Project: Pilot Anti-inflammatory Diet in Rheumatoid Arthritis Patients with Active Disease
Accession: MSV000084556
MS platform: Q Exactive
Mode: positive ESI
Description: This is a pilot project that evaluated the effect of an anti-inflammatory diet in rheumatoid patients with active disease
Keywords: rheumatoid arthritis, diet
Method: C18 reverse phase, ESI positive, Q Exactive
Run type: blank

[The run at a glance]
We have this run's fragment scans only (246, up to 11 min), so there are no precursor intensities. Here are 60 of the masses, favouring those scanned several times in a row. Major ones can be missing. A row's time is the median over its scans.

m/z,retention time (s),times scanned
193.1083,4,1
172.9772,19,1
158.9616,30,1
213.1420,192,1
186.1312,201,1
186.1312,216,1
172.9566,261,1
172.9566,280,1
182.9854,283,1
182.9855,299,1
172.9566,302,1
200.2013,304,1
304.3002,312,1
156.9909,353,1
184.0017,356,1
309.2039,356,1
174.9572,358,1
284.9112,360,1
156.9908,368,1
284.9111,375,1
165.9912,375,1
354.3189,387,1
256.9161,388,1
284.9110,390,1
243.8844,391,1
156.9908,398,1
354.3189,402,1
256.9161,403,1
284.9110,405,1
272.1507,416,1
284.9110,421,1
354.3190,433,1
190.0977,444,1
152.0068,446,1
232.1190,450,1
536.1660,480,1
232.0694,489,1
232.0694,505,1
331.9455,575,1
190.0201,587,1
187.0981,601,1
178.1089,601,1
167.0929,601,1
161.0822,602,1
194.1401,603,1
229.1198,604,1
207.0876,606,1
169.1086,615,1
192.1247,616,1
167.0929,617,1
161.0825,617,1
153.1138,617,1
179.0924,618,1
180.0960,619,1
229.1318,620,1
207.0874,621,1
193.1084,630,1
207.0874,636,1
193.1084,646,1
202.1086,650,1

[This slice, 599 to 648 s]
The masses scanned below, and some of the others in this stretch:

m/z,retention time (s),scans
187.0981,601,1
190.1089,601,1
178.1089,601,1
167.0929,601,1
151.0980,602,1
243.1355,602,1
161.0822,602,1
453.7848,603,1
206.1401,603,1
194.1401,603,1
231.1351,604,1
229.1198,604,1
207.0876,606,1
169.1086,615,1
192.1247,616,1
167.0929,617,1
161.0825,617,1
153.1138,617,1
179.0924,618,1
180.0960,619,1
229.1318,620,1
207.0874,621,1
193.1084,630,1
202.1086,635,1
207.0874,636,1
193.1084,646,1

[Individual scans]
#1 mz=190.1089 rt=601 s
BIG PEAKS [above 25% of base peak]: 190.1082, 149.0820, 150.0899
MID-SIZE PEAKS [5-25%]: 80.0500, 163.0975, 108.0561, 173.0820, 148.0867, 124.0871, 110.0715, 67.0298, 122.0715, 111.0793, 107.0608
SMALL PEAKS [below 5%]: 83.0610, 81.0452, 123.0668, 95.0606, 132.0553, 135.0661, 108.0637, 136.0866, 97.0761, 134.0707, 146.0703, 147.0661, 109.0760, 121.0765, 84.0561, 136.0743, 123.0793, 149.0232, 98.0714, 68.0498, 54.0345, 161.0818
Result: Ion formula C9H12N5+; adduct and structure open.
Peak assignments: 190.1082 precursor; 173.0820 C9H9N4+ (NH3 lost); 163.0975 C8H11N4+ (HCN lost); 150.0899 C7H10N4+•; 149.0820 C7H9N4+ (C2H3N lost); 148.0867 C8H10N3+ (CH2N2 lost); 136.0866 C7H10N3+ (C2H2N2 lost); 135.0661 C6H7N4+ (C3H5N lost); 132.0553 C7H6N3+ (C2H6N2 lost); 124.0871 C6H10N3+ (C3H2N2 lost); 123.0668 C5H7N4+ (C4H5N lost); 122.0715 C6H8N3+ (C3H4N2 lost); 110.0715 C5H8N3+ (C4H4N2 lost); 108.0561 C5H6N3+ (C4H6N2 lost); 107.0608 C6H7N2+ (C3H5N3 lost); 95.0606 C5H7N2+ (C4H5N3 lost); 83.0610 C4H7N2+ (C5H5N3 lost); 81.0452 C4H5N2+ (C5H7N3 lost); 80.0500 C5H6N+ (C4H6N4 lost); 67.0298 C3H3N2+ (C6H9N3 lost)

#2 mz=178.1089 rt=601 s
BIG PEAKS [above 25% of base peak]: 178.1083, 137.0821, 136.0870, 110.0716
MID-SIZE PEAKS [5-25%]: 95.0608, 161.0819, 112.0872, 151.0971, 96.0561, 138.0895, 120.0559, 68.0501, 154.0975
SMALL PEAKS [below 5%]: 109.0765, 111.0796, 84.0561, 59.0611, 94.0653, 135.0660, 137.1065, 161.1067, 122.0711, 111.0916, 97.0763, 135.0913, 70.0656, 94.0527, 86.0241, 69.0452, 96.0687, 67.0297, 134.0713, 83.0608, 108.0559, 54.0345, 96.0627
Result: Ion formula C8H12N5+; adduct and structure open.
Peak assignments: 178.1083 precursor; 161.0819 C8H9N4+ (NH3 lost); 138.0895 C6H10N4+•; 137.0821 C6H9N4+ (C2H3N lost); 136.0870 C7H10N3+ (CH2N2 lost); 135.0660 C6H7N4+ (C2H5N lost); 122.0711 C6H8N3+ (C2H4N2 lost); 120.0559 C6H6N3+ (C2H6N2 lost); 112.0872 C5H10N3+ (C3H2N2 lost); 111.0916 C6H11N2+ (C2HN3 lost); 110.0716 C5H8N3+ (C3H4N2 lost); 109.0765 C6H9N2+ (C2H3N3 lost); 97.0763 C5H9N2+ (C3H3N3 lost); 96.0561 C4H6N3+ (C4H6N2 lost); 95.0608 C5H7N2+ (C3H5N3 lost); 94.0653 C6H8N+ (C2H4N4 lost); 84.0561 C3H6N3+ (C5H6N2 lost); 68.0501 C4H6N+ (C4H6N4 lost); 59.0611 C2H7N2+ (C6H5N3 lost)

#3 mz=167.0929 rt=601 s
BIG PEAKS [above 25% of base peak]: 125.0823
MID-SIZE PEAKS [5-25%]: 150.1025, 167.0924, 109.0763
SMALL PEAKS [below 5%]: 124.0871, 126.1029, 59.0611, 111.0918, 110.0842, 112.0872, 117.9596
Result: C7H11N4O+; most likely C7H10N4O as [M+H]+. No structure assigned.
Peak assignments: 167.0924 precursor; 125.0823 C5H9N4+ (C2H2O lost); 109.0763 C6H9N2+ (CH2N2O lost)
Structure candidates for C7H10N4O [M+H]+, most likely first: CC(=O)Nc1nc(C)nc(C)n1 (in silico): 0.06; CC(=O)Nc1nnc(C)c(C)n1 (in silico): 0.05; N-[6-(methylamino)pyrimidin-4-yl]acetamide, CNc1cc(NC(C)=O)ncn1: 0.04; other: 0.85

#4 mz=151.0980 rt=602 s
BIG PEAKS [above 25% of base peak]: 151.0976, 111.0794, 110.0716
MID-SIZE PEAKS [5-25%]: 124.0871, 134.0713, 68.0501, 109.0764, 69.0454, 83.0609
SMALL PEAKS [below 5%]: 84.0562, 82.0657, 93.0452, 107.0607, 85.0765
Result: Ion formula C7H11N4+; adduct and structure open.
Peak assignments: 151.0976 precursor; 134.0713 C7H8N3+ (NH3 lost); 124.0871 C6H10N3+ (HCN lost); 110.0716 C5H8N3+ (C2H3N lost); 109.0764 C6H9N2+ (CH2N2 lost); 84.0562 C3H6N3+ (C4H5N lost); 83.0609 C4H7N2+ (C3H4N2 lost); 69.0454 C3H5N2+ (C4H6N2 lost); 68.0501 C4H6N+ (C3H5N3 lost)

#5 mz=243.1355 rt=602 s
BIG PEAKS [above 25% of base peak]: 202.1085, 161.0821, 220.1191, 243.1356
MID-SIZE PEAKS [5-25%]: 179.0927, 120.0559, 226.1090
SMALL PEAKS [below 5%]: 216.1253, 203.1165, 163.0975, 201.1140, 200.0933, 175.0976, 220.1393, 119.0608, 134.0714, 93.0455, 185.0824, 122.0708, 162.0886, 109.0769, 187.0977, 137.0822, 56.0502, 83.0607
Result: Ion formula C12H15N6+; adduct and structure open. Another ion of the same compound would help confirm this.
Peak assignments: 243.1356 precursor; 226.1090 C12H12N5+ (NH3 lost); 216.1253 C11H14N5+ (HCN lost); 202.1085 C10H12N5+ (C2H3N lost); 201.1140 C11H13N4+ (CH2N2 lost); 163.0975 C8H11N4+ (C4H4N2 lost); 161.0821 C8H9N4+ (C4H6N2 lost); 120.0559 C6H6N3+ (C6H9N3 lost)

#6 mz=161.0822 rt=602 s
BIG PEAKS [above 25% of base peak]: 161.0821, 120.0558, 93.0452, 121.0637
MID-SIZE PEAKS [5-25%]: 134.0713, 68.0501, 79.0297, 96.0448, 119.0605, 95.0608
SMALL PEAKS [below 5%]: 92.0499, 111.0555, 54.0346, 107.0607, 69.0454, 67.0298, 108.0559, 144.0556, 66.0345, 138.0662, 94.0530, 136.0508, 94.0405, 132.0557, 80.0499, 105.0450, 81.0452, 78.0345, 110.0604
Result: Ion formula C8H9N4+; adduct and structure open.
Peak assignments: 161.0821 precursor; 144.0556 C8H6N3+ (NH3 lost); 134.0713 C7H8N3+ (HCN lost); 121.0637 C6H7N3+•; 120.0558 C6H6N3+ (C2H3N lost); 119.0605 C7H7N2+ (CH2N2 lost); 108.0559 C5H6N3+ (C3H3N lost); 107.0607 C6H7N2+ (C2H2N2 lost); 95.0608 C5H7N2+ (C3H2N2 lost); 93.0452 C5H5N2+ (C3H4N2 lost); 92.0499 C6H6N+ (C2H3N3 lost); 79.0297 C4H3N2+ (C4H6N2 lost); 69.0454 C3H5N2+ (C5H4N2 lost); 68.0501 C4H6N+ (C4H3N3 lost); 67.0298 C3H3N2+ (C5H6N2 lost); 66.0345 C4H4N+ (C4H5N3 lost); 54.0346 C3H4N+ (C5H5N3 lost)

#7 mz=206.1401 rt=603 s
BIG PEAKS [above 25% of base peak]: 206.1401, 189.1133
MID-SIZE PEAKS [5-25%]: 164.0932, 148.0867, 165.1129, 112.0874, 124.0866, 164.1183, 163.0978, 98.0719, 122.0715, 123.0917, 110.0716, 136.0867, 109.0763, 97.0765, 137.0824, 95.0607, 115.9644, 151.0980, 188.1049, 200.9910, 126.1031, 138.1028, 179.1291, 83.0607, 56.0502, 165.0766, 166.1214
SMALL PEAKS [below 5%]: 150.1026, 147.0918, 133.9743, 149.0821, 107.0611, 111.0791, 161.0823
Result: Ion formula C10H16N5+; adduct and structure open.
Peak assignments: 206.1401 precursor; 189.1133 C10H13N4+ (NH3 lost); 179.1291 C9H15N4+ (HCN lost); 166.1214 C8H14N4+•; 165.1129 C8H13N4+ (C2H3N lost); 164.1183 C9H14N3+ (CH2N2 lost); 164.0932 C7H10N5+ (C3H6 lost); 163.0978 C8H11N4+ (C2H5N lost); 161.0823 C8H9N4+ (C2H7N lost); 151.0980 C7H11N4+ (C3H5N lost); 150.1026 C8H12N3+ (C2H4N2 lost); 149.0821 C7H9N4+ (C3H7N lost); 148.0867 C8H10N3+ (C2H6N2 lost); 147.0918 C9H11N2+ (CH5N3 lost); 138.1028 C7H12N3+ (C3H4N2 lost); 137.0824 C6H9N4+ (C4H7N lost); 136.0867 C7H10N3+ (C3H6N2 lost); 126.1031 C6H12N3+ (C4H4N2 lost); 124.0866 C6H10N3+ (C4H6N2 lost); 123.0917 C7H11N2+ (C3H5N3 lost); 122.0715 C6H8N3+ (C4H8N2 lost); 112.0874 C5H10N3+ (C5H6N2 lost); 110.0716 C5H8N3+ (C5H8N2 lost); 109.0763 C6H9N2+ (C4H7N3 lost); 107.0611 C6H7N2+ (C4H9N3 lost); 98.0719 C4H8N3+ (C6H8N2 lost); 97.0765 C5H9N2+ (C5H7N3 lost); 95.0607 C5H7N2+ (C5H9N3 lost); 83.0607 C4H7N2+ (C6H9N3 lost); 56.0502 C3H6N+ (C7H10N4 lost)

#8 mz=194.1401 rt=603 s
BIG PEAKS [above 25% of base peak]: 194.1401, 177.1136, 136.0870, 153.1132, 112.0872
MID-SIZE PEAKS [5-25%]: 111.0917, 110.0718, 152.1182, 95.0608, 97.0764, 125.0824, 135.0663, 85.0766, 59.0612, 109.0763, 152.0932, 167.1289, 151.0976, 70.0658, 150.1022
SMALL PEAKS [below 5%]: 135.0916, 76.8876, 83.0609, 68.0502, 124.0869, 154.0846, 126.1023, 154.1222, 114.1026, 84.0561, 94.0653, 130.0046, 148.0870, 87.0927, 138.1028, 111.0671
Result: Ion formula C9H16N5+; adduct and structure open.
Peak assignments: 194.1401 precursor; 167.1289 C8H15N4+ (HCN lost); 153.1132 C7H13N4+ (C2H3N lost); 152.1182 C8H14N3+ (CH2N2 lost); 152.0932 C6H10N5+ (C3H6 lost); 151.0976 C7H11N4+ (C2H5N lost); 150.1022 C8H12N3+ (CH4N2 lost); 148.0870 C8H10N3+ (CH6N2 lost); 138.1028 C7H12N3+ (C2H4N2 lost); 136.0870 C7H10N3+ (C2H6N2 lost); 135.0916 C8H11N2+ (CH5N3 lost); 135.0663 C6H7N4+ (C3H9N lost); 126.1023 C6H12N3+ (C3H4N2 lost); 125.0824 C5H9N4+ (C4H7N lost); 124.0869 C6H10N3+ (C3H6N2 lost); 114.1026 C5H12N3+ (C4H4N2 lost); 112.0872 C5H10N3+ (C4H6N2 lost); 111.0917 C6H11N2+ (C3H5N3 lost); 111.0671 C4H7N4+ (C5H9N lost); 110.0718 C5H8N3+ (C4H8N2 lost); 109.0763 C6H9N2+ (C3H7N3 lost); 97.0764 C5H9N2+ (C4H7N3 lost); 95.0608 C5H7N2+ (C4H9N3 lost); 94.0653 C6H8N+ (C3H8N4 lost); 87.0927 C4H11N2+ (C5H5N3 lost); 85.0766 C4H9N2+ (C5H7N3 lost); 84.0561 C3H6N3+ (C6H10N2 lost); 83.0609 C4H7N2+ (C5H9N3 lost); 70.0658 C4H8N+ (C5H8N4 lost); 68.0502 C4H6N+ (C5H10N4 lost); 59.0612 C2H7N2+ (C7H9N3 lost)

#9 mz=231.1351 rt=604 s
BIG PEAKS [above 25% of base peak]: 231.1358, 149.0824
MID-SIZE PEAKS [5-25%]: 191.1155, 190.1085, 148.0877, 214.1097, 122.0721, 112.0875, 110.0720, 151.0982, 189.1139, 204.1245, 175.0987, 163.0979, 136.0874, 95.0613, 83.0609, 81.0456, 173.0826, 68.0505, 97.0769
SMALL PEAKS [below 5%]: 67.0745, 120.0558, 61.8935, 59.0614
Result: Ion formula C11H15N6+; adduct and structure open. Another ion of the same compound would help confirm this.
Peak assignments: 231.1358 precursor; 214.1097 C11H12N5+ (NH3 lost); 204.1245 C10H14N5+ (HCN lost); 190.1085 C9H12N5+ (C2H3N lost); 189.1139 C10H13N4+ (CH2N2 lost); 175.0987 C9H11N4+ (C2H4N2 lost); 173.0826 C9H9N4+ (C2H6N2 lost); 163.0979 C8H11N4+ (C3H4N2 lost); 151.0982 C7H11N4+ (C4H4N2 lost); 149.0824 C7H9N4+ (C4H6N2 lost); 148.0877 C8H10N3+ (C3H5N3 lost); 136.0874 C7H10N3+ (C4H5N3 lost); 122.0721 C6H8N3+ (C5H7N3 lost); 120.0558 C6H6N3+ (C5H9N3 lost); 112.0875 C5H10N3+ (C6H5N3 lost); 110.0720 C5H8N3+ (C6H7N3 lost); 97.0769 C5H9N2+ (C6H6N4 lost); 95.0613 C5H7N2+ (C6H8N4 lost); 83.0609 C4H7N2+ (C7H8N4 lost); 81.0456 C4H5N2+ (C7H10N4 lost); 68.0505 C4H6N+ (C7H9N5 lost); 59.0614 C2H7N2+ (C9H8N4 lost)

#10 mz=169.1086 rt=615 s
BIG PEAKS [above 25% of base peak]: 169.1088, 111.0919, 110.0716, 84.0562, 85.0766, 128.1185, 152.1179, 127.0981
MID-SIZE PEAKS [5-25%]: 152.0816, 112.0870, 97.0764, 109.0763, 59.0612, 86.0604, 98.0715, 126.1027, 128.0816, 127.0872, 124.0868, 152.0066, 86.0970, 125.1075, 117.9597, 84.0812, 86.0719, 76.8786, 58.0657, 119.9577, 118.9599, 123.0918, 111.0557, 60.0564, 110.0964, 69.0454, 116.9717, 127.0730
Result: Ion formula C7H13N4O+; adduct and structure open.
Peak assignments: 169.1088 precursor; 152.0816 C7H10N3O+ (NH3 lost); 128.0816 C5H10N3O+ (C2H3N lost); 127.0981 C5H11N4+ (C2H2O lost); 127.0872 C6H11N2O+ (CH2N2 lost); 126.1027 C6H12N3+ (HNCO lost); 124.0868 C6H10N3+ (CH3NO lost); 112.0870 C5H10N3+ (C2H3NO lost); 111.0919 C6H11N2+ (CH2N2O lost); 111.0557 C5H7N2O+ (C2H6N2 lost); 110.0716 C5H8N3+ (C2H5NO lost); 109.0763 C6H9N2+ (CH4N2O lost); 98.0715 C4H8N3+ (C3H5NO lost); 97.0764 C5H9N2+ (C2H4N2O lost); 86.0970 C5H12N+ (C2HN3O lost); 86.0719 C3H8N3+ (C4H5NO lost); 86.0604 C4H8NO+ (C3H5N3 lost); 85.0766 C4H9N2+ (C3H4N2O lost); 84.0812 C5H10N+ (C2H3N3O lost); 84.0562 C3H6N3+ (C4H7NO lost); 69.0454 C3H5N2+ (C4H8N2O lost); 59.0612 C2H7N2+ (C5H6N2O lost); 58.0657 C3H8N+ (C4H5N3O lost)

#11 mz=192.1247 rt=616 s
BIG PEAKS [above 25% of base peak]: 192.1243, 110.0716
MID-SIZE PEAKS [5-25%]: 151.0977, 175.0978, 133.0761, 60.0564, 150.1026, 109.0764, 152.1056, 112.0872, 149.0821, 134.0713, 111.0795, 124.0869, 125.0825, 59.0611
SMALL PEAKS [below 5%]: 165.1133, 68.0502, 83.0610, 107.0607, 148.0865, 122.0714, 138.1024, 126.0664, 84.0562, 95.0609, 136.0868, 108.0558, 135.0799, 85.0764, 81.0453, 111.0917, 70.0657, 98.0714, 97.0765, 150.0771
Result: Ion formula C9H14N5+; adduct and structure open.
Peak assignments: 192.1243 precursor; 175.0978 C9H11N4+ (NH3 lost); 165.1133 C8H13N4+ (HCN lost); 152.1056 C7H12N4+•; 151.0977 C7H11N4+ (C2H3N lost); 150.1026 C8H12N3+ (CH2N2 lost); 150.0771 C6H8N5+ (C3H6 lost); 149.0821 C7H9N4+ (C2H5N lost); 148.0865 C8H10N3+ (CH4N2 lost); 138.1024 C7H12N3+ (C2H2N2 lost); 136.0868 C7H10N3+ (C2H4N2 lost); 134.0713 C7H8N3+ (C2H6N2 lost); 133.0761 C8H9N2+ (CH5N3 lost); 125.0825 C5H9N4+ (C4H5N lost); 124.0869 C6H10N3+ (C3H4N2 lost); 122.0714 C6H8N3+ (C3H6N2 lost); 112.0872 C5H10N3+ (C4H4N2 lost); 111.0917 C6H11N2+ (C3H3N3 lost); 110.0716 C5H8N3+ (C4H6N2 lost); 109.0764 C6H9N2+ (C3H5N3 lost); 108.0558 C5H6N3+ (C4H8N2 lost); 107.0607 C6H7N2+ (C3H7N3 lost); 98.0714 C4H8N3+ (C5H6N2 lost); 97.0765 C5H9N2+ (C4H5N3 lost); 95.0609 C5H7N2+ (C4H7N3 lost); 85.0764 C4H9N2+ (C5H5N3 lost); 84.0562 C3H6N3+ (C6H8N2 lost); 83.0610 C4H7N2+ (C5H7N3 lost); 81.0453 C4H5N2+ (C5H9N3 lost); 70.0657 C4H8N+ (C5H6N4 lost); 68.0502 C4H6N+ (C5H8N4 lost); 59.0611 C2H7N2+ (C7H7N3 lost)

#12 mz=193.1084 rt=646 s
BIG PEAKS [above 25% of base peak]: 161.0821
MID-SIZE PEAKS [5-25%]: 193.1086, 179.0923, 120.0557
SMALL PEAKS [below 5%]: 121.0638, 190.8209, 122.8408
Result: C9H13N4O+; most likely C9H12N4O as [M+H]+. No structure assigned.
Peak assignments: 193.1086 precursor; 179.0923 C8H11N4O+ (CH2 lost); 161.0821 C8H9N4+ (CH4O lost); 120.0557 C6H6N3+ (C3H7NO lost)

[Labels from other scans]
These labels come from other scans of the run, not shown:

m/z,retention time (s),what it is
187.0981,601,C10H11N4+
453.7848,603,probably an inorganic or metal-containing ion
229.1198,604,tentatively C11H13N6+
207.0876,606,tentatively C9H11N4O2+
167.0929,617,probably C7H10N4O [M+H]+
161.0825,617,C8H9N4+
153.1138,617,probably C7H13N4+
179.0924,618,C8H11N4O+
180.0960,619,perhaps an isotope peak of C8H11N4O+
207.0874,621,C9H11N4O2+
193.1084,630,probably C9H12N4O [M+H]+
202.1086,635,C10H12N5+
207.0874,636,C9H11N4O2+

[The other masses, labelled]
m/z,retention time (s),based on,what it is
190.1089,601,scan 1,C9H12N5+
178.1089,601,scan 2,C8H12N5+
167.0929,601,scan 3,probably C7H10N4O [M+H]+
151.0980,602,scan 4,C7H11N4+
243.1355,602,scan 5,probably C12H15N6+
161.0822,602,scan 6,C8H9N4+
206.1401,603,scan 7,C10H16N5+
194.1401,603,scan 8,C9H16N5+
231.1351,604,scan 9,probably C11H15N6+
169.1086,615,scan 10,C7H13N4O+
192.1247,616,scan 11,C9H14N5+
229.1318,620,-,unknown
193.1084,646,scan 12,probably C9H12N4O [M+H]+